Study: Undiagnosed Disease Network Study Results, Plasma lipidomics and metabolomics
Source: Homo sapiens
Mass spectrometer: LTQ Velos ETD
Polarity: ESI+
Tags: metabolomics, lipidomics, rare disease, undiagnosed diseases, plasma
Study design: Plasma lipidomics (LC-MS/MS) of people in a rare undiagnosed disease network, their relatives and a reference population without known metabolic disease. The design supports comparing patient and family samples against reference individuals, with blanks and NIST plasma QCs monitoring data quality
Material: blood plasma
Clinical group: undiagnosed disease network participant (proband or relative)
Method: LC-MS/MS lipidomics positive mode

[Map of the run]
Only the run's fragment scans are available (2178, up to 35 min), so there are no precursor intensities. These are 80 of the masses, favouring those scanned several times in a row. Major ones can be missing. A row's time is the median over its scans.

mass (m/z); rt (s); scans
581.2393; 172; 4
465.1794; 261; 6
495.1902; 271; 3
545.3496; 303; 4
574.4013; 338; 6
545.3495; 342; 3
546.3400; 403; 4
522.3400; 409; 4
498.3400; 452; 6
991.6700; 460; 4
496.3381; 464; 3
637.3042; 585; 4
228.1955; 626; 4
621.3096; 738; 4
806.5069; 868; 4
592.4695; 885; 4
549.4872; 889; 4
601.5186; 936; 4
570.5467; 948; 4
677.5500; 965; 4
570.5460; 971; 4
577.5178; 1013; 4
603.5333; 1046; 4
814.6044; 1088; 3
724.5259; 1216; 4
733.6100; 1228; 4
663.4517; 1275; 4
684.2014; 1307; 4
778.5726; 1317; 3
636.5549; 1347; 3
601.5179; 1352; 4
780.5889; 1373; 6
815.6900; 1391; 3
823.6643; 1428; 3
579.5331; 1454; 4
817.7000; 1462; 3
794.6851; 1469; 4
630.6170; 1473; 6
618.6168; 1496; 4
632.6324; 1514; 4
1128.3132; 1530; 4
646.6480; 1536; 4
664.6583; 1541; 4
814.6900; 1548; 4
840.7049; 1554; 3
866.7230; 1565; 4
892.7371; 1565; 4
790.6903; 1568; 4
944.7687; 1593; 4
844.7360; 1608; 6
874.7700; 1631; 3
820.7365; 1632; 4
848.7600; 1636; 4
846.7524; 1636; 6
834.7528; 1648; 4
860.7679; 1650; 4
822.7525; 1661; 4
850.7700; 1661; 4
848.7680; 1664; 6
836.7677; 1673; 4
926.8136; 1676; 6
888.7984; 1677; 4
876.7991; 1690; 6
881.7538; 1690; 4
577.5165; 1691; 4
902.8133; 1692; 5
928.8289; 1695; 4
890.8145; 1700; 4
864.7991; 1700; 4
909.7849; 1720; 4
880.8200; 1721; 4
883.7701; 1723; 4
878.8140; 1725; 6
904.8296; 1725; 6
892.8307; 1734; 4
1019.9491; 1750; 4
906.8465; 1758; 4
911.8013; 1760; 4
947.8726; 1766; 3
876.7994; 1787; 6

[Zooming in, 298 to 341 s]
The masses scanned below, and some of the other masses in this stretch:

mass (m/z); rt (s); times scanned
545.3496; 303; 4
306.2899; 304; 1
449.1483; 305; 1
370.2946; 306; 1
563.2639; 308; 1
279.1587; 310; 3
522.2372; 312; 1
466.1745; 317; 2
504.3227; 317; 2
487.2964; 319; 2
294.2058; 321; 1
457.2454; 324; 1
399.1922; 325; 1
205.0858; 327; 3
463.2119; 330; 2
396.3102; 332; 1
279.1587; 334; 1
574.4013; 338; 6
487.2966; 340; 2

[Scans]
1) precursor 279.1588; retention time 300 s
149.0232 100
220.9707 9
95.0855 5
C16H23O4+; most likely C16H22O4 as [M+H]+. No structure assigned. Confidence 0.83. Class: Benzene and substituted derivatives. This scan alone may not settle the call.
Fragment ions: 95.0855 = C7H11+; 149.0232 = C8H5O3+
Structure candidates for C16H22O4 [M+H]+, most likely first: Diisobutyl phthalate, CC(C)COC(=O)c1ccccc1C(=O)OCC(C)C (18%); Dibutyl phthalate, CCCCOC(=O)c1ccccc1C(=O)OCCCC (6%); Octyl hydrogen phthalate, CCCCCCCCOC(=O)c1ccccc1C(=O)O (6%); something else (70%)

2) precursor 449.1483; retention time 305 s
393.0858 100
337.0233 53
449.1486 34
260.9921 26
Mass differences fit C4H8 to 393.0858. Ranked ion formulas (unconfirmed): C19H31O8P2+, score 0.27. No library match.

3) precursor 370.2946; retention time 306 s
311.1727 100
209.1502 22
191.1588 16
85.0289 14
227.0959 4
Ion formula probably C21H40NO4+. This scan alone may not settle the call. Much of the strong signal is not assigned to this ion.

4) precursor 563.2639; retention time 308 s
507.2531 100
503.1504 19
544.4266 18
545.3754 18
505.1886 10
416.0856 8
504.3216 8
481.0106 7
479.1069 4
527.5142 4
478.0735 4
Ion formula probably C34H35N4O4+.

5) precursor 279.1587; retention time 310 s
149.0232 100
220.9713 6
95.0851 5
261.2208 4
C16H23O4+; most likely C16H22O4 as [M+H]+. No structure assigned. Confidence 0.73. Class: Benzene and substituted derivatives. This scan alone may not settle the call.
Fragment ions: 95.0851 = C7H11+; 149.0232 = C8H5O3+
Structure candidates for C16H22O4 [M+H]+, most likely first: Octyl hydrogen phthalate, CCCCCCCCOC(=O)c1ccccc1C(=O)O (22%); Diisobutyl phthalate, CC(C)COC(=O)c1ccccc1C(=O)OCC(C)C (6%); Dibutyl phthalate, CCCCOC(=O)c1ccccc1C(=O)OCCCC (5%); something else (67%)

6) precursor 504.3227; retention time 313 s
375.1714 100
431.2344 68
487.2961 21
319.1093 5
Ion formula probably C29H47NO4P+. Confidence 0.59.
Fragment ions: 319.1093 = C17H20O4P+; 375.1714 = C21H28O4P+; 431.2344 = C25H36O4P+; 487.2961 = C29H44O4P+
Structure candidates for C29H43O4P [M+NH4]+, most likely first: CC(C)(C)c1cc2c(c(C(C)(C)C)c1)OP(=O)(O)Oc1c(cc(C(C)(C)C)cc1C(C)(C)C)C2 (47%); something else (53%)

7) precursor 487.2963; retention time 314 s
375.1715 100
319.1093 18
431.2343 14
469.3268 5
Tentatively CC(C)(C)c1cc2c(c(C(C)(C)C)c1)OP(=O)(O)Oc1c(cc(C(C)(C)C)cc1C(C)(C)C)C2 (C29H43O4P, [M+H]+). Confidence 0.53. Class: Organic phosphoric acids and derivatives.
Fragment ions: 319.1093 = C17H20O4P+; 375.1715 = C21H28O4P+; 431.2343 = C25H36O4P+
Structure candidates for C29H43O4P [M+H]+, most likely first: CC(C)(C)c1cc2c(c(C(C)(C)C)c1)OP(=O)(O)Oc1c(cc(C(C)(C)C)cc1C(C)(C)C)C2 (53%); CC(C)(C)c1ccc2c(C(C)(C)C)c1Cc1c(C(C)(C)C)ccc(c1C(C)(C)C)OP(=O)(O)O2 (4%); COP1(=O)Oc2c(cc(C(C)(C)C)cc2C(C)(C)C)-c2cc(C(C)(C)C)cc(C(C)(C)C)c2O1 (4%); CC(C)(C)c1cc2c(c(C(C)(C)C)c1)Cc1c(cc(C(C)(C)C)cc1C(C)(C)C)OP(=O)(O)O2 (4%); something else (35%)

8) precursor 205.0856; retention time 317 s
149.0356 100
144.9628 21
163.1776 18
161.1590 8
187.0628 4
Ion formula probably C12H13O3+. This scan alone may not settle the call. Much of the strong signal is not assigned to this ion.

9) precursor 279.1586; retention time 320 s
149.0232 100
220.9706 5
C16H23O4+; most likely C16H22O4 as [M+H]+. No structure assigned. Confidence 0.95. Class: Benzene and substituted derivatives.
Fragment ions: 149.0232 = C8H5O3+

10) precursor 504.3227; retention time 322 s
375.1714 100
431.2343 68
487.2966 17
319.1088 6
Elutes with scan 7, and together they fit one molecule, C29H43O4P, as [M+H]+ there and [M+NH4]+ here. So this ion is probably C29H47NO4P+.
Fragment ions: 319.1088 = C17H20O4P+; 375.1714 = C21H28O4P+; 431.2343 = C25H36O4P+; 487.2966 = C29H44O4P+
Structure candidates for C29H43O4P [M+NH4]+, most likely first: CC(C)(C)c1cc2c(c(C(C)(C)C)c1)OP(=O)(O)Oc1c(cc(C(C)(C)C)cc1C(C)(C)C)C2 (47%); something else (53%)

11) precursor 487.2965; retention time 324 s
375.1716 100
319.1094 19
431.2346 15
Tentatively CC(C)(C)c1cc2c(c(C(C)(C)C)c1)OP(=O)(O)Oc1c(cc(C(C)(C)C)cc1C(C)(C)C)C2 (C29H43O4P, [M+H]+). Confidence 0.53. Class: Organic phosphoric acids and derivatives.
Fragment ions: 319.1094 = C17H20O4P+; 375.1716 = C21H28O4P+; 431.2346 = C25H36O4P+
Structure candidates for C29H43O4P [M+H]+, most likely first: CC(C)(C)c1cc2c(c(C(C)(C)C)c1)OP(=O)(O)Oc1c(cc(C(C)(C)C)cc1C(C)(C)C)C2 (53%); CC(C)(C)c1ccc2c(C(C)(C)C)c1Cc1c(C(C)(C)C)ccc(c1C(C)(C)C)OP(=O)(O)O2 (4%); COP1(=O)Oc2c(cc(C(C)(C)C)cc2C(C)(C)C)-c2cc(C(C)(C)C)cc(C(C)(C)C)c2O1 (4%); CC(C)(C)c1cc2c(c(C(C)(C)C)c1)Cc1c(cc(C(C)(C)C)cc1C(C)(C)C)OP(=O)(O)O2 (4%); something else (35%)

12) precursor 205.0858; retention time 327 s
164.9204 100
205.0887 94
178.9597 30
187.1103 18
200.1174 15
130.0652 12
Reads as inorganic or metal-containing ion. This scan alone may not settle the call. Confidence 0.78.

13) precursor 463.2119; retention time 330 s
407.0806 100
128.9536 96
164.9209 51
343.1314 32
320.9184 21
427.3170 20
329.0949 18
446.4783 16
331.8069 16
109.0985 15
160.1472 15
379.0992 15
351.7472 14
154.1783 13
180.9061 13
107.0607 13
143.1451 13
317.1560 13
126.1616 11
Mass differences fit C6H10O4 to 317.1560. Small ions: 107.0607 C6H7N2+. No formula scored well. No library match.

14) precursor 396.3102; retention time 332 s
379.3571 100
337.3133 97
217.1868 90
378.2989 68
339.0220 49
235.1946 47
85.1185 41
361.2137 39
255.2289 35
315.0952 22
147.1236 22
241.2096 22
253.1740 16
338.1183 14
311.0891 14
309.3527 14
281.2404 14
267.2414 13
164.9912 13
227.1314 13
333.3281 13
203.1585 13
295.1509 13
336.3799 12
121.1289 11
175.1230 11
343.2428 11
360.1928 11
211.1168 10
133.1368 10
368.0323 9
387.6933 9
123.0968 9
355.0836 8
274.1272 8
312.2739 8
Ion formula probably C23H42NO4+. Much of the strong signal is not assigned to this ion.

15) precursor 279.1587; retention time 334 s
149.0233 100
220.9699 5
C16H23O4+; most likely C16H22O4 as [M+H]+. No structure assigned. Confidence 0.89. Class: Benzene and substituted derivatives.
Fragment ions: 149.0233 = C8H5O3+

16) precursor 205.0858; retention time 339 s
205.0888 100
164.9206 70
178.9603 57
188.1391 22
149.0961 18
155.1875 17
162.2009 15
Reads as inorganic or metal-containing ion. This scan alone may not settle the call. Confidence 0.78.

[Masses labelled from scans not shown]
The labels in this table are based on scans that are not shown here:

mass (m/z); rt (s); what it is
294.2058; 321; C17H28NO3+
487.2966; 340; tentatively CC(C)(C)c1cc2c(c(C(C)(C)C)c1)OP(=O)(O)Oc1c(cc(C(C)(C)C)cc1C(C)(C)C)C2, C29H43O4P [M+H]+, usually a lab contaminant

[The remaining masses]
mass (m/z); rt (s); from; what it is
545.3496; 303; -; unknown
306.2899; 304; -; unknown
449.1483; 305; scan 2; unknown
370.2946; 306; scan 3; tentatively C21H40NO4+ (the spectrum may be mixed)
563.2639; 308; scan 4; tentatively C34H35N4O4+
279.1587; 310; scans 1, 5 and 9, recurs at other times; probably C16H22O4 [M+H]+ (perhaps background, or a peak's tail)
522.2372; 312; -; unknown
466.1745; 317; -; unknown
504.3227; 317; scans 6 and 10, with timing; probably [M+NH4]+ of the molecule that gives 487.2964 (C29H43O4P), usually a lab contaminant
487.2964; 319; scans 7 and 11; tentatively CC(C)(C)c1cc2c(c(C(C)(C)C)c1)OP(=O)(O)Oc1c(cc(C(C)(C)C)cc1C(C)(C)C)C2, C29H43O4P [M+H]+, usually a lab contaminant
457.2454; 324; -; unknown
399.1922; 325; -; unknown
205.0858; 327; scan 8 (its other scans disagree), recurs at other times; tentatively C12H13O3+ (the spectrum may be mixed) (perhaps background, or a peak's tail)
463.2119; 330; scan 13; unknown
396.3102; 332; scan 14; tentatively C23H42NO4+ (the spectrum may be mixed)
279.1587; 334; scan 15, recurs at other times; probably C16H22O4 [M+H]+ (perhaps background, or a peak's tail)
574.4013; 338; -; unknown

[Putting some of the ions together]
- At 319 s, 2 masses probably come from one molecule, tentatively CC(C)(C)c1cc2c(c(C(C)(C)C)c1)OP(=O)(O)Oc1c(cc(C(C)(C)C)cc1C(C)(C)C)C2 (C29H43O4P), usually a lab contaminant: 487.2964 [M+H]+ and 504.3227 [M+NH4]+.